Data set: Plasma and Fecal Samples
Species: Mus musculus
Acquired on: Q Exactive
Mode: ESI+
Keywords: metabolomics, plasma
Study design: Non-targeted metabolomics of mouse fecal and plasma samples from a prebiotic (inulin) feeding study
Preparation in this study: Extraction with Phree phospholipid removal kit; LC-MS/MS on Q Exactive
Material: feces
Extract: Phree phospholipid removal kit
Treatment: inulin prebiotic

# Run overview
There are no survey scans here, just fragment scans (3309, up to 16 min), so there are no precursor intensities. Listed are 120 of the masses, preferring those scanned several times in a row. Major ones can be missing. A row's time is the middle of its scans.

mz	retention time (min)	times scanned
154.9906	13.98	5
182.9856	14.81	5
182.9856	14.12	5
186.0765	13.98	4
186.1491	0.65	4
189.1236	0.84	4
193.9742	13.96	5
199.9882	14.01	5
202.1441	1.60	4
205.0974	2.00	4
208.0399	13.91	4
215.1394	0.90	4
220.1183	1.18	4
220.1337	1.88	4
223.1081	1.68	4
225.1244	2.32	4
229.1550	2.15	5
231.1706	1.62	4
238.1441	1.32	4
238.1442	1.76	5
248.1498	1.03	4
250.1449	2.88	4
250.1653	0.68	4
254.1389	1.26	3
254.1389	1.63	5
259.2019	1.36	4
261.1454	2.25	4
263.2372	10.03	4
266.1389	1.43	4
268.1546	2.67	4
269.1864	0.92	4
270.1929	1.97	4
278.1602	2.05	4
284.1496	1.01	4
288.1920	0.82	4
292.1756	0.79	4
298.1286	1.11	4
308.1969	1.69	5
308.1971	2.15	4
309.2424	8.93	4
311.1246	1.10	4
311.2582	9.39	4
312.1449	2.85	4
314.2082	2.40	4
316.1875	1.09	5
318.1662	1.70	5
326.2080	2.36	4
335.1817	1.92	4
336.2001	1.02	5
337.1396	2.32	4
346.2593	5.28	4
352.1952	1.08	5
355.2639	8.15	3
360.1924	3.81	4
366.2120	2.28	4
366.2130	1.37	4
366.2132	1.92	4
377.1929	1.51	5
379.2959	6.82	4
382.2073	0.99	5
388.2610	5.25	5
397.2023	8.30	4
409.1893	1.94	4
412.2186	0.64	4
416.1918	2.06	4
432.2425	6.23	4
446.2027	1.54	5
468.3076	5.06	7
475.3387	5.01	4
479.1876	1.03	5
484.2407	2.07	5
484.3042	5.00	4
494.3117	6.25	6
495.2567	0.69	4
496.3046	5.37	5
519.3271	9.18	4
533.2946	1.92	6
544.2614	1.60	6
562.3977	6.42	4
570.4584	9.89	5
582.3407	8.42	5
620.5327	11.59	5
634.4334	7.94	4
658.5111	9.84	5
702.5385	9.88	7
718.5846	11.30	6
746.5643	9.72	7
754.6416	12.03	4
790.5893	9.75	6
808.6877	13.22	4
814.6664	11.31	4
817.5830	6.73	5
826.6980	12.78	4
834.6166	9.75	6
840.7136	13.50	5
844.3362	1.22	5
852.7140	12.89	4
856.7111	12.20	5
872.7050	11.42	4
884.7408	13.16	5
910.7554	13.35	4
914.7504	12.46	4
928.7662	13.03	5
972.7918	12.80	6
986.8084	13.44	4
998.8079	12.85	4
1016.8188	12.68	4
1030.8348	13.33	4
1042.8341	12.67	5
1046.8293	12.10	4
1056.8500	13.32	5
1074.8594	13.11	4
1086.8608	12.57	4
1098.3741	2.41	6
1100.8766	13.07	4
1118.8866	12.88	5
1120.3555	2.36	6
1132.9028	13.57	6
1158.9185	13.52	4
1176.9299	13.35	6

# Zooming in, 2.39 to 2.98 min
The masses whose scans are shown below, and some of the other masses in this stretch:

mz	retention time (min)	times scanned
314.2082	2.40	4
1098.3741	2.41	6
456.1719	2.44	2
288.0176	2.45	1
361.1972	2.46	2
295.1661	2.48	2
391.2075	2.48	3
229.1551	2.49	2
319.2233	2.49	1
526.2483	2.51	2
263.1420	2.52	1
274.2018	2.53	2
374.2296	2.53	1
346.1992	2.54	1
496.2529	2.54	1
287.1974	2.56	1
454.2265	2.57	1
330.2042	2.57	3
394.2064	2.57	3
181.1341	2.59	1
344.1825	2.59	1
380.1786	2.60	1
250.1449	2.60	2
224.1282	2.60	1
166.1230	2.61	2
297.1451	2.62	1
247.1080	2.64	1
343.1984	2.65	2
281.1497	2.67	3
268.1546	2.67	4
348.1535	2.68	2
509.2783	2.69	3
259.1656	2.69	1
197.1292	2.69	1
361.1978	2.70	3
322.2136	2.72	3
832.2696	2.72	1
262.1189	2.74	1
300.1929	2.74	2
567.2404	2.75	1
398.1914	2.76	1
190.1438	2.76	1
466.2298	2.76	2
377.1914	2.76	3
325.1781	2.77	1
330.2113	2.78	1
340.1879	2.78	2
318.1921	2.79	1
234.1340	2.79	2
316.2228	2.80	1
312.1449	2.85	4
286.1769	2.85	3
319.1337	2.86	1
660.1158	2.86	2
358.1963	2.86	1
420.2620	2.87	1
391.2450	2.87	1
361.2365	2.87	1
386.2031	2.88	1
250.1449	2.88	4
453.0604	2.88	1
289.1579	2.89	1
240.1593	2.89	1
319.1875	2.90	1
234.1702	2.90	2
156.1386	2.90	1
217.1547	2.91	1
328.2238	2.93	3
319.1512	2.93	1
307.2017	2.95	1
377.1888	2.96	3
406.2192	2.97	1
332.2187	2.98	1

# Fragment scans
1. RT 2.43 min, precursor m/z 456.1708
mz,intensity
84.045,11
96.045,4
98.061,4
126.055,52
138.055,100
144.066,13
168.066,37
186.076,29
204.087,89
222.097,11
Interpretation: Composition C17H30NO13+; not identified further. Class: Organooxygen compounds.
Peak formulas, by exact mass:
- m/z 84.045 C4H6NO+
- m/z 96.045 C5H6NO+
- m/z 98.061 C5H8NO+
- m/z 126.055 C6H8NO2+
- m/z 138.055 C7H8NO2+
- m/z 144.066 C6H10NO3+
- m/z 168.066 C8H10NO3+
- m/z 186.076 C8H12NO4+
- m/z 204.087 C8H14NO5+
- m/z 222.097 C8H16NO6+

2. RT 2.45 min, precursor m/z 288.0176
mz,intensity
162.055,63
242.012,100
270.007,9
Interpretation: C10H10NO7S+; most likely C10H9NO7S as [M+H]+. No structure assigned.
Peak formulas, by exact mass:
- m/z 162.055 C9H8NO2+
- m/z 242.012 C9H8NO5S+ (CH2O2 lost)
- m/z 270.007 C10H8NO6S+ (H2O lost)
Chance of each structure for C10H9NO7S [M+H]+:
- O=C(O)CC1C(=O)Nc2ccc(OS(=O)(=O)O)cc21 (in silico): 14%
- other: 86%

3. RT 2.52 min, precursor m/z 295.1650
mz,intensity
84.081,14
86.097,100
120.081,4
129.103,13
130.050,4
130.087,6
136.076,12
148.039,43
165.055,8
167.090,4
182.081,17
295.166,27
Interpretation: C15H23N2O4+; most likely C15H22N2O4 as [M+H]+. No structure assigned. Class: Carboxylic acids and derivatives.
Peak formulas, by exact mass:
- m/z 84.081 C5H10N+
- m/z 86.097 C5H12N+
- m/z 120.081 C8H10N+
- m/z 129.103 C6H13N2O+
- m/z 130.050 C5H8NO3+
- m/z 130.087 C6H12NO2+
- m/z 136.076 C8H10NO+
- m/z 148.039 C8H6NO2+
- m/z 165.055 C9H9O3+
- m/z 182.081 C9H12NO3+
- m/z 295.166 C15H23N2O4+ (precursor)

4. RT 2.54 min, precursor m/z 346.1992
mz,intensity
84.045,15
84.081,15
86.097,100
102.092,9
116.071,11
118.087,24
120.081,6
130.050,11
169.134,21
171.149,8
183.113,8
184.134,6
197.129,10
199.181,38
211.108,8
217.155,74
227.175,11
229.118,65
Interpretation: C15H28N3O6+; most likely C15H27N3O6 as [M+H]+. No structure assigned.
Peak formulas, by exact mass:
- m/z 84.045 C4H6NO+
- m/z 84.081 C5H10N+
- m/z 86.097 C5H12N+
- m/z 102.092 C5H12NO+
- m/z 116.071 C5H10NO2+
- m/z 118.087 C5H12NO2+
- m/z 120.081 C8H10N+
- m/z 130.050 C5H8NO3+
- m/z 169.134 C9H17N2O+
- m/z 171.149 C9H19N2O+
- m/z 183.113 C9H15N2O2+
- m/z 184.134 C10H18NO2+
- m/z 197.129 C10H17N2O2+
- m/z 199.181 C11H23N2O+
- m/z 211.108 C10H15N2O3+
- m/z 217.155 C10H21N2O3+
- m/z 227.175 C12H23N2O2+
- m/z 229.118 C10H17N2O4+

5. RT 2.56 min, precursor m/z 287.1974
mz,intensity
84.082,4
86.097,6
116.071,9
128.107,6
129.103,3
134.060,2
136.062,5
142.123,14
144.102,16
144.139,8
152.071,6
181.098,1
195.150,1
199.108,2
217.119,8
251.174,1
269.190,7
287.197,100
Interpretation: Best ion formula, uncertain: C14H27N2O4+. This scan alone may not settle the call.
Peak formulas, by exact mass:
- m/z 84.082 C5H10N+
- m/z 86.097 C5H12N+
- m/z 116.071 C5H10NO2+
- m/z 128.107 C7H14NO+
- m/z 129.103 C6H13N2O+
- m/z 134.060 C8H8NO+
- m/z 142.123 C8H16NO+
- m/z 144.102 C7H14NO2+
- m/z 144.139 C8H18NO+
- m/z 152.071 C8H10NO2+
- m/z 195.150 C11H19N2O+ (C3H8O3 lost)
- m/z 199.108 C9H15N2O3+ (C5H12O lost)
- m/z 217.119 C9H17N2O4+ (C5H10 lost)
- m/z 287.197 C14H27N2O4+ (precursor)

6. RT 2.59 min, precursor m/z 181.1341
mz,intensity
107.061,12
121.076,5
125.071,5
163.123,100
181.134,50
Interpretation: C10H17N2O+; most likely C10H16N2O as [M+H]+. No structure assigned.
Peak formulas, by exact mass:
- m/z 107.061 C6H7N2+ (C4H10O lost)
- m/z 121.076 C7H9N2+ (C3H8O lost)
- m/z 125.071 C6H9N2O+ (C4H8 lost)
- m/z 163.123 C10H15N2+ (H2O lost)
- m/z 181.134 C10H17N2O+ (precursor)

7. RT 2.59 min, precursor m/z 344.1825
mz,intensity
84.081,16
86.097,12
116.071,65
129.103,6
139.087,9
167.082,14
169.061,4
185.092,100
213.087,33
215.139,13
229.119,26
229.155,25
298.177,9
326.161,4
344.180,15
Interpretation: C15H26N3O6+; most likely C15H25N3O6 as [M+H]+. No structure assigned.
Peak formulas, by exact mass:
- m/z 84.081 C5H10N+
- m/z 86.097 C5H12N+
- m/z 116.071 C5H10NO2+
- m/z 129.103 C6H13N2O+
- m/z 139.087 C7H11N2O+
- m/z 167.082 C8H11N2O2+
- m/z 169.061 C7H9N2O3+
- m/z 185.092 C8H13N2O3+
- m/z 213.087 C9H13N2O4+
- m/z 215.139 C10H19N2O3+
- m/z 229.119 C10H17N2O4+
- m/z 229.155 C11H21N2O3+
- m/z 298.177 C14H24N3O4+ (CH2O2 lost)
- m/z 344.180 C15H26N3O6+ (precursor)

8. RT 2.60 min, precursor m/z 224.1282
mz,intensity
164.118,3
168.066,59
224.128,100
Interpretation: Composition C12H18NO3+; not identified further.
Peak formulas, by exact mass:
- m/z 168.066 C8H10NO3+ (C4H8 lost)
- m/z 224.128 C12H18NO3+ (precursor)

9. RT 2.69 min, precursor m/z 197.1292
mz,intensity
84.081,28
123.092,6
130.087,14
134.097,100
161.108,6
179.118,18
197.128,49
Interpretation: Composition C10H17N2O2+; not identified further. Class: Carboxylic acids and derivatives.
Peak formulas, by exact mass:
- m/z 84.081 C5H10N+
- m/z 123.092 C7H11N2+ (C3H6O2 lost)
- m/z 130.087 C6H12NO2+ (C4H5N lost)
- m/z 134.097 C9H12N+ (CH5NO2 lost)
- m/z 161.108 C10H13N2+ (2 H2O lost)
- m/z 179.118 C10H15N2O+ (H2O lost)
- m/z 197.128 C10H17N2O2+ (precursor)

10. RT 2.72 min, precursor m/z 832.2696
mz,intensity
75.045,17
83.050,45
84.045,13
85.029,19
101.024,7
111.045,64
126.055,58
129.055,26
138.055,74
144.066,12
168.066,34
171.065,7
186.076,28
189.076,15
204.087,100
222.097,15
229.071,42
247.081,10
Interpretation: Low-mass fragments fit 168.066 C8H10NO3+, 144.066 C6H10NO3+, 138.055 C7H8NO2+, 129.055 C6H9O3+, 126.055 C6H8NO2+, 111.045 C6H7O2+, 101.024 C4H5O3+, 85.029 C4H5O2+, 84.045 C4H6NO+, 83.050 C5H7O+, 75.045 C3H7O2+.

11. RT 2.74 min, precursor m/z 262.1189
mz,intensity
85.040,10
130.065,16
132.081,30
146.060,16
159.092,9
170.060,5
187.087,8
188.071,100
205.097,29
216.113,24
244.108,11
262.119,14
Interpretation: Composition C13H16N3O3+; not identified further. Class: Carboxylic acids and derivatives.
Peak formulas, by exact mass:
- m/z 85.040 C3H5N2O+
- m/z 130.065 C9H8N+
- m/z 132.081 C9H10N+
- m/z 146.060 C9H8NO+
- m/z 159.092 C10H11N2+
- m/z 170.060 C11H8NO+ (C2H8N2O2 lost)
- m/z 187.087 C11H11N2O+ (C2H5NO2 lost)
- m/z 188.071 C11H10NO2+ (C2H6N2O lost)
- m/z 205.097 C11H13N2O2+ (C2H3NO lost)
- m/z 216.113 C12H14N3O+ (CH2O2 lost)
- m/z 244.108 C13H14N3O2+ (H2O lost)
- m/z 262.119 C13H16N3O3+ (precursor)

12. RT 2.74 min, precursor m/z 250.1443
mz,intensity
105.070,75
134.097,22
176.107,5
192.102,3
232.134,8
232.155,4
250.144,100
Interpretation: Best ion formula, uncertain: C14H20NO3+. May be an in-source fragment.
Peak formulas, by exact mass:
- m/z 105.070 C8H9+
- m/z 134.097 C9H12N+
- m/z 176.107 C11H14NO+ (C3H6O2 lost)
- m/z 192.102 C11H14NO2+ (C3H6O lost)
- m/z 232.134 C14H18NO2+ (H2O lost)
- m/z 250.144 C14H20NO3+ (precursor)

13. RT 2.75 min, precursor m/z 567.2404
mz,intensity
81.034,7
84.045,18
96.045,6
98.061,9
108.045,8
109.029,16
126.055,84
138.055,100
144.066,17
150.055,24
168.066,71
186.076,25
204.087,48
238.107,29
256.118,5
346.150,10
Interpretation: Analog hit: (NAG)(DAM)-None | CC(=O)NC1C(OC2C(COC(C)=O)OC(O)C(NC(C)=O)C2OC(C)C(=O)O)OC(CO)C(O)C1O | [M+H]+ | delta +28.0313 | +C2H4. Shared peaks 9, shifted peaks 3. That gives C23H38N2O14 ([M+H]+). Treat the relationship as a lead only.
Peak formulas, by exact mass:
- m/z 126.055 C6H8NO2+
- m/z 138.055 C7H8NO2+
- m/z 144.066 C6H10NO3+
- m/z 150.055 C8H8NO2+
- m/z 168.066 C8H10NO3+
- m/z 186.076 C8H12NO4+
- m/z 204.087 C8H14NO5+
- m/z 238.107 C12H16NO4+
- m/z 256.118 C12H18NO5+
- m/z 346.150 C15H24NO8+

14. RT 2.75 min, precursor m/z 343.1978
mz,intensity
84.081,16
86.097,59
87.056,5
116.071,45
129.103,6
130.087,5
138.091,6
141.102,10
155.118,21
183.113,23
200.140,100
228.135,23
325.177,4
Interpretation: C15H27N4O5+; most likely C15H26N4O5 as [M+H]+. No structure assigned.
Peak formulas, by exact mass:
- m/z 84.081 C5H10N+
- m/z 86.097 C5H12N+
- m/z 87.056 C3H7N2O+
- m/z 116.071 C5H10NO2+
- m/z 129.103 C6H13N2O+
- m/z 130.087 C6H12NO2+
- m/z 138.091 C8H12NO+
- m/z 141.102 C7H13N2O+
- m/z 155.118 C8H15N2O+
- m/z 183.113 C9H15N2O2+
- m/z 200.140 C9H18N3O2+
- m/z 228.135 C10H18N3O3+

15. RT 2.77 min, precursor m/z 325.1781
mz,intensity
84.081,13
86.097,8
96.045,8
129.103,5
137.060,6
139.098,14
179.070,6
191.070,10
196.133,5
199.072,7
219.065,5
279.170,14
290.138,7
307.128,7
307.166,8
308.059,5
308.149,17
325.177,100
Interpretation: Low-mass fragments fit 139.098 C6H11N4+, 129.103 C6H13N2O+, 96.045 C5H6NO+, 86.097 C5H12N+, 84.081 C5H10N+. Commonly read as 86.097 (leucine or isoleucine immonium), 84.081 (lysine or pipecolate immonium), though other structures fit.

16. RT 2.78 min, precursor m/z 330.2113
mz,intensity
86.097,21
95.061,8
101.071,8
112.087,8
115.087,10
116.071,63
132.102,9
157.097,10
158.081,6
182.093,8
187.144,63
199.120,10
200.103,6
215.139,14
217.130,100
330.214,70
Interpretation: Low-mass fragments fit 132.102 C6H14NO2+, 116.071 C5H10NO2+, 115.087 C5H11N2O+, 112.087 C5H10N3+, 101.071 C4H9N2O+, 95.061 C5H7N2+, 86.097 C5H12N+. Commonly read as 86.097 (leucine or isoleucine immonium), though other structures fit.

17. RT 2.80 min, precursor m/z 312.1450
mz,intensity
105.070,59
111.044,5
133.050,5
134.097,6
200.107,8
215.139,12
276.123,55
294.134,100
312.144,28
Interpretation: C15H22NO6+; most likely C15H21NO6 as [M+H]+. No structure assigned.
Peak formulas, by exact mass:
- m/z 105.070 C8H9+
- m/z 111.044 C6H7O2+
- m/z 133.050 C5H9O4+
- m/z 134.097 C9H12N+
- m/z 200.107 C13H14NO+
- m/z 276.123 C15H18NO4+ (2 H2O lost)
- m/z 294.134 C15H20NO5+ (H2O lost)
- m/z 312.144 C15H22NO6+ (precursor)

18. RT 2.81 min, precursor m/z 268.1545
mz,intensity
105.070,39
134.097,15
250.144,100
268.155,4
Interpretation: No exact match. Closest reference: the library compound, OCC(O)C(O)C(O)C(CO)NCCc1ccccc1 ([M+H]+ 286.1649), shifted by -18.0106 (-H2O). 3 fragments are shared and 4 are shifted. Ion formula C14H22NO4+. Suggests water lost: an anhydro form, or an in-source dehydration ion of the same compound.
Peak formulas, by exact mass:
- m/z 105.070 C8H9+
- m/z 134.097 C9H12N+
- m/z 250.144 C14H20NO3+ (H2O lost)
- m/z 268.155 C14H22NO4+ (precursor)

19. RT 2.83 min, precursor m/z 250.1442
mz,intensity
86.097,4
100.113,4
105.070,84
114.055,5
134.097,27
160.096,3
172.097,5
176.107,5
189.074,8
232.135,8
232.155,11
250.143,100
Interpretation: Best ion formula, uncertain: C14H20NO3+. May be an in-source fragment.
Peak formulas, by exact mass:
- m/z 86.097 C5H12N+
- m/z 100.113 C6H14N+
- m/z 105.070 C8H9+
- m/z 114.055 C5H8NO2+
- m/z 134.097 C9H12N+
- m/z 172.097 C8H14NO3+ (C6H6 lost)
- m/z 176.107 C11H14NO+ (C3H6O2 lost)
- m/z 232.135 C14H18NO2+ (H2O lost)
- m/z 250.143 C14H20NO3+ (precursor)

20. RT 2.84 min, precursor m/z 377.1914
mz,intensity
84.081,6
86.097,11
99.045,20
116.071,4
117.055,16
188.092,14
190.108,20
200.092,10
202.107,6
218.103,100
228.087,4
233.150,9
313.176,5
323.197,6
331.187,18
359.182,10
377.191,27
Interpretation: C16H29N2O8+; most likely C16H28N2O8 as [M+H]+. No structure assigned. Class: Carboxylic acids and derivatives.
Peak formulas, by exact mass:
- m/z 84.081 C5H10N+
- m/z 86.097 C5H12N+
- m/z 99.045 C5H7O2+
- m/z 116.071 C5H10NO2+
- m/z 117.055 C5H9O3+
- m/z 188.092 C8H14NO4+
- m/z 190.108 C8H16NO4+
- m/z 200.092 C9H14NO4+
- m/z 202.107 C9H16NO4+
- m/z 218.103 C9H16NO5+
- m/z 228.087 C10H14NO5+
- m/z 233.150 C10H21N2O4+
- m/z 313.176 C15H25N2O5+ (CH2O2 + H2O lost)
- m/z 331.187 C15H27N2O6+ (CH2O2 lost)
- m/z 359.182 C16H27N2O7+ (H2O lost)
- m/z 377.191 C16H29N2O8+ (precursor)

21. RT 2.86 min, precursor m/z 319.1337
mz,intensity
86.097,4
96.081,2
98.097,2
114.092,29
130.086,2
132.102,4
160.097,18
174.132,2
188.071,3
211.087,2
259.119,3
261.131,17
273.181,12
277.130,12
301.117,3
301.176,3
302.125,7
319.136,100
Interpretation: Low-mass fragments fit 132.102 C6H14NO2+, 130.086 C6H12NO2+, 114.092 C6H12NO+, 98.097 C6H12N+, 96.081 C6H10N+, 86.097 C5H12N+.

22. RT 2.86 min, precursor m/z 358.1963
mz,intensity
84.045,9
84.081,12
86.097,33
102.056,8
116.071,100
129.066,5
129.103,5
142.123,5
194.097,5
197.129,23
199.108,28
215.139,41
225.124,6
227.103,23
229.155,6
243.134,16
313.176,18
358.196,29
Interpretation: [M+H]+ of C16H27N3O6; a weak lead is Glu-Leu-Pro, CC(C)CC(NC(=O)C(N)CCC(=O)O)C(=O)N1CCCC1C(=O)O or something close to it. Class: Carboxylic acids and derivatives.
Peak formulas, by exact mass:
- m/z 84.045 C4H6NO+
- m/z 84.081 C5H10N+
- m/z 86.097 C5H12N+
- m/z 102.056 C4H8NO2+
- m/z 116.071 C5H10NO2+
- m/z 129.066 C5H9N2O2+
- m/z 129.103 C6H13N2O+
- m/z 142.123 C8H16NO+
- m/z 194.097 C14H12N+
- m/z 197.129 C10H17N2O2+
- m/z 199.108 C9H15N2O3+
- m/z 215.139 C10H19N2O3+
- m/z 225.124 C11H17N2O3+
- m/z 227.103 C10H15N2O4+
- m/z 229.155 C11H21N2O3+
- m/z 243.134 C11H19N2O4+
- m/z 313.176 C15H25N2O5+ (CH3NO lost)
- m/z 358.196 C16H28N3O6+ (precursor)
Chance of each structure for C16H27N3O6 [M+H]+:
- Glu-Leu-Pro, CC(C)CC(NC(=O)C(N)CCC(=O)O)C(=O)N1CCCC1C(=O)O: 27%
- Glu-Ile-Pro, CCC(C)C(NC(=O)C(N)CCC(=O)O)C(=O)N1CCCC1C(=O)O: 12%
- other: 61%

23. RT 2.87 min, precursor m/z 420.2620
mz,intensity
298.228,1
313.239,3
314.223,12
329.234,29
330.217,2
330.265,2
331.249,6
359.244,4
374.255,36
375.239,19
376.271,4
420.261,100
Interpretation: Not annotated.

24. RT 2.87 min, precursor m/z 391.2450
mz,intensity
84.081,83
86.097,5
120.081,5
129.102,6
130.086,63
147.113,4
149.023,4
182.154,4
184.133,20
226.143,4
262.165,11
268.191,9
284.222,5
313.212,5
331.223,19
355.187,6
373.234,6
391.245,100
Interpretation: C18H35N2O7+; most likely C18H34N2O7 as [M+H]+. No structure assigned. Class: Carboxylic acids and derivatives.
Peak formulas, by exact mass:
- m/z 84.081 C5H10N+
- m/z 86.097 C5H12N+
- m/z 120.081 C8H10N+
- m/z 129.102 C6H13N2O+
- m/z 130.086 C6H12NO2+
- m/z 147.113 C6H15N2O2+
- m/z 149.023 C8H5O3+
- m/z 182.154 C11H20NO+
- m/z 184.133 C10H18NO2+
- m/z 226.143 C12H20NO3+
- m/z 262.165 C12H24NO5+
- m/z 268.191 C15H26NO3+
- m/z 284.222 C16H30NO3+
- m/z 313.212 C16H29N2O4+ (C2H6O3 lost)
- m/z 331.223 C16H31N2O5+ (C2H4O2 lost)
- m/z 373.234 C18H33N2O6+ (H2O lost)
- m/z 391.245 C18H35N2O7+ (precursor)

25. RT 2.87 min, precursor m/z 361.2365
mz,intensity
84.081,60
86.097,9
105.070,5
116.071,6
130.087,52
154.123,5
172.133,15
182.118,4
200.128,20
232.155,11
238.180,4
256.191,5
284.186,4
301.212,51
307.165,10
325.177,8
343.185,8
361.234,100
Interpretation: Low-mass fragments fit 130.087 C6H12NO2+, 116.071 C5H10NO2+, 105.070 C8H9+, 86.097 C5H12N+, 84.081 C5H10N+. Commonly read as 84.081 (lysine or pipecolate immonium), though other structures fit.

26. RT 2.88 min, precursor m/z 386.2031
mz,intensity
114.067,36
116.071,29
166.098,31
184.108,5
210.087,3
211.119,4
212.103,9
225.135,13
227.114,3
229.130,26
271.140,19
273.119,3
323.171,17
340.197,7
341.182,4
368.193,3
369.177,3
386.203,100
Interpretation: C16H28N5O6+; most likely C16H27N5O6 as [M+H]+. No structure assigned. Class: Carboxylic acids and derivatives.
Peak formulas, by exact mass:
- m/z 114.067 C4H8N3O+
- m/z 116.071 C5H10NO2+
- m/z 166.098 C8H12N3O+
- m/z 184.108 C8H14N3O2+
- m/z 210.087 C9H12N3O3+
- m/z 211.119 C9H15N4O2+
- m/z 212.103 C9H14N3O3+
- m/z 227.114 C9H15N4O3+
- m/z 229.130 C9H17N4O3+
- m/z 271.140 C11H19N4O4+
- m/z 273.119 C10H17N4O5+
- m/z 323.171 C15H23N4O4+ (CH5NO2 lost)
- m/z 341.182 C15H25N4O5+ (CH3NO lost)
- m/z 368.193 C16H26N5O5+ (H2O lost)
- m/z 369.177 C16H25N4O6+ (NH3 lost)
- m/z 386.203 C16H28N5O6+ (precursor)

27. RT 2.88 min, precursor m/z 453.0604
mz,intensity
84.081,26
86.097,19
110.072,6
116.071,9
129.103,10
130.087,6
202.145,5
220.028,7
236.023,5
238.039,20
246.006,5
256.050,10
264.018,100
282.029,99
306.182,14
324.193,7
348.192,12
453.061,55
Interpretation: Low-mass fragments fit 130.087 C6H12NO2+, 129.103 C6H13N2O+, 116.071 C5H10NO2+, 86.097 C5H12N+, 84.081 C5H10N+. Commonly read as 86.097 (leucine or isoleucine immonium), 84.081 (lysine or pipecolate immonium), though other structures fit. Tentative formulas, best first: C18H17N2O10S+, score 0.38.

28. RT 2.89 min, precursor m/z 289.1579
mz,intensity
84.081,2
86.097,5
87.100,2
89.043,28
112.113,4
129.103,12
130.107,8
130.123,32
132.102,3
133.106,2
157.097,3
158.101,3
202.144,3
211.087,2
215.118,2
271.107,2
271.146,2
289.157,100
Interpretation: Best formula C13H24N2O3S as [M+H]+; not identified further.
Peak formulas, by exact mass:
- m/z 84.081 C5H10N+
- m/z 86.097 C5H12N+
- m/z 89.043 C4H9S+
- m/z 112.113 C7H14N+
- m/z 129.103 C6H13N2O+
- m/z 130.123 C7H16NO+
- m/z 132.102 C6H14NO2+
- m/z 133.106 C7H17S+
- m/z 157.097 C7H13N2O2+
- m/z 158.101 C8H16NS+
- m/z 202.144 C10H20NO3+ (C3H5NS lost)
- m/z 289.157 C13H25N2O3S+ (precursor)

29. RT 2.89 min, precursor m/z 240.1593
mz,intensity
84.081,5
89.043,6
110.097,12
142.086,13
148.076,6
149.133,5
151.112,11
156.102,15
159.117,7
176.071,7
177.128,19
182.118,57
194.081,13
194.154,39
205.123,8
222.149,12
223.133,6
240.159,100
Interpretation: Composition C13H22NO3+; not identified further.
Peak formulas, by exact mass:
- m/z 84.081 C5H10N+
- m/z 110.097 C7H12N+
- m/z 142.086 C7H12NO2+ (C6H10O lost)
- m/z 149.133 C11H17+ (C2H5NO3 lost)
- m/z 151.112 C10H15O+ (C3H7NO2 lost)
- m/z 156.102 C8H14NO2+ (C5H8O lost)
- m/z 159.117 C12H15+
- m/z 177.128 C12H17O+ (CH5NO2 lost)
- m/z 182.118 C10H16NO2+ (C3H6O lost)
- m/z 194.154 C12H20NO+ (CH2O2 lost)
- m/z 205.123 C13H17O2+ (H2O + NH3 lost)
- m/z 222.149 C13H20NO2+ (H2O lost)
- m/z 223.133 C13H19O3+ (NH3 lost)
- m/z 240.159 C13H22NO3+ (precursor)

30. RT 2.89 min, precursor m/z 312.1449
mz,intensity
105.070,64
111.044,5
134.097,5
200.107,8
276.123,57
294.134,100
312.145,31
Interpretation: C15H22NO6+; most likely C15H21NO6 as [M+H]+. No structure assigned.
Peak formulas, by exact mass:
- m/z 105.070 C8H9+
- m/z 111.044 C6H7O2+
- m/z 134.097 C9H12N+
- m/z 200.107 C13H14NO+
- m/z 276.123 C15H18NO4+ (2 H2O lost)
- m/z 294.134 C15H20NO5+ (H2O lost)
- m/z 312.145 C15H22NO6+ (precursor)

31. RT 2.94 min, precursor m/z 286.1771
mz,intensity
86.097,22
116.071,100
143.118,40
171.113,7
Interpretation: C13H24N3O4+; most likely C13H23N3O4 as [M+H]+. No structure assigned. Class: Carboxylic acids and derivatives.
Peak formulas, by exact mass:
- m/z 86.097 C5H12N+
- m/z 116.071 C5H10NO2+
- m/z 143.118 C7H15N2O+
- m/z 171.113 C8H15N2O2+
Chance of each structure for C13H23N3O4 [M+H]+:
- Gly-Leu-Pro, CC(C)CC(NC(=O)CN)C(=O)N1CCCC1C(=O)O: 14%
- Ala-Val-Pro, CC(N)C(=O)NC(C(=O)N1CCCC1C(=O)O)C(C)C: 9%
- Gly-Ile-Pro, CCC(C)C(NC(=O)CN)C(=O)N1CCCC1C(=O)O: 6%
- CC(C)CC(N)C(=O)NCC(=O)N1CCCC1C(=O)O: 6%
- Val-Ala-Pro, CC(NC(=O)C(N)C(C)C)C(=O)N1CCCC1C(=O)O: 3%
- other: 62%

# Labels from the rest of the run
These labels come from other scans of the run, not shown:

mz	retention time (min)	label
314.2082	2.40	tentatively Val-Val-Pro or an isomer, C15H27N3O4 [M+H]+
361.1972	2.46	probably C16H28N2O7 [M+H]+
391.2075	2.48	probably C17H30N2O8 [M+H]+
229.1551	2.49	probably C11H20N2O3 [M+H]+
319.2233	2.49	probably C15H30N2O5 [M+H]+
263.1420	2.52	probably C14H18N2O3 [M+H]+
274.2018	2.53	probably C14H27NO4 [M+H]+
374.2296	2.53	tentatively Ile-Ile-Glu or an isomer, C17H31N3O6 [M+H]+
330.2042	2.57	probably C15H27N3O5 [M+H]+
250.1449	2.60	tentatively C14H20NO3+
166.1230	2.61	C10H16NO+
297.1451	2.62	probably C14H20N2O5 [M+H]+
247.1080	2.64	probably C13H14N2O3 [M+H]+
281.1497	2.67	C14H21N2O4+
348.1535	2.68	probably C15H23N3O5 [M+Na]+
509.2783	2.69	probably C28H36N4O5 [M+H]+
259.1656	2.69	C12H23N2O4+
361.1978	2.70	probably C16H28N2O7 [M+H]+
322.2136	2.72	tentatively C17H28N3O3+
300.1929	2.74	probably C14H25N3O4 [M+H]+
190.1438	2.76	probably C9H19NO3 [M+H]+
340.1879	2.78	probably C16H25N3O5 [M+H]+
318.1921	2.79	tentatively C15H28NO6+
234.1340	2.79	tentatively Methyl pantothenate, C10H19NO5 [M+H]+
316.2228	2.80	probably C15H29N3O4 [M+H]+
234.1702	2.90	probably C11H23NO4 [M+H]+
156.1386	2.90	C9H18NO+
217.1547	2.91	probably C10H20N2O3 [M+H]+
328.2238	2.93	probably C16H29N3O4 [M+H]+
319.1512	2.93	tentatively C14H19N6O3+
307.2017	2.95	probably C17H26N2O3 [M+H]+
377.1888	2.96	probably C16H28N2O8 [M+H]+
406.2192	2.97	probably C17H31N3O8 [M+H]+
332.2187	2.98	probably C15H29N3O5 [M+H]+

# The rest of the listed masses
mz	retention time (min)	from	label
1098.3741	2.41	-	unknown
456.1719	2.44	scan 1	C17H30NO13+
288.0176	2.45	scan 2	probably C10H9NO7S [M+H]+
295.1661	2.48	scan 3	probably C15H22N2O4 [M+H]+
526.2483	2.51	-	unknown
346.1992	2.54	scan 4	probably C15H27N3O6 [M+H]+
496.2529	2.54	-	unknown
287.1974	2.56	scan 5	tentatively C14H27N2O4+
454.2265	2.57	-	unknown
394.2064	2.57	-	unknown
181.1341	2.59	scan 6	probably C10H16N2O [M+H]+
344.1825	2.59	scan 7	probably C15H25N3O6 [M+H]+
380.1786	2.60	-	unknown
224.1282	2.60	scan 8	C12H18NO3+
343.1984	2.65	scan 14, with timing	probably [M+NH4]+ of the molecule that gives 348.1535 (C15H23N3O5)
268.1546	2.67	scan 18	C14H22NO4+
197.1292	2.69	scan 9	C10H17N2O2+
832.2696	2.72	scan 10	unknown
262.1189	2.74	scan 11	C13H16N3O3+
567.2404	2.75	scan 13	probably C23H38N2O14 [M+H]+
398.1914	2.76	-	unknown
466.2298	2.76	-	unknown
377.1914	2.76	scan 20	probably C16H28N2O8 [M+H]+
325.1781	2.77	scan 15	unknown
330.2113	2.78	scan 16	unknown
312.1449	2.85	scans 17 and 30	probably C15H21NO6 [M+H]+
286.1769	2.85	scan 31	probably C13H23N3O4 [M+H]+
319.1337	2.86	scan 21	unknown
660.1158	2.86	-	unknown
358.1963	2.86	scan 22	tentatively Glu-Leu-Pro or an isomer, C16H27N3O6 [M+H]+
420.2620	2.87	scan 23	unknown
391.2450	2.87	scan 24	probably C18H34N2O7 [M+H]+
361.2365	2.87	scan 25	unknown
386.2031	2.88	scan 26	probably C16H27N5O6 [M+H]+
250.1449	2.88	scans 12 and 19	tentatively C14H20NO3+
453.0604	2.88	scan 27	unknown
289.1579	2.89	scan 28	probably C13H24N2O3S [M+H]+
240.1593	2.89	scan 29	C13H22NO3+
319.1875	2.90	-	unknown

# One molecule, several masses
- At 2.68 min, 2 masses probably come from one molecule, C15H23N3O5: 348.1535 [M+Na]+ and 343.1984 [M+NH4]+.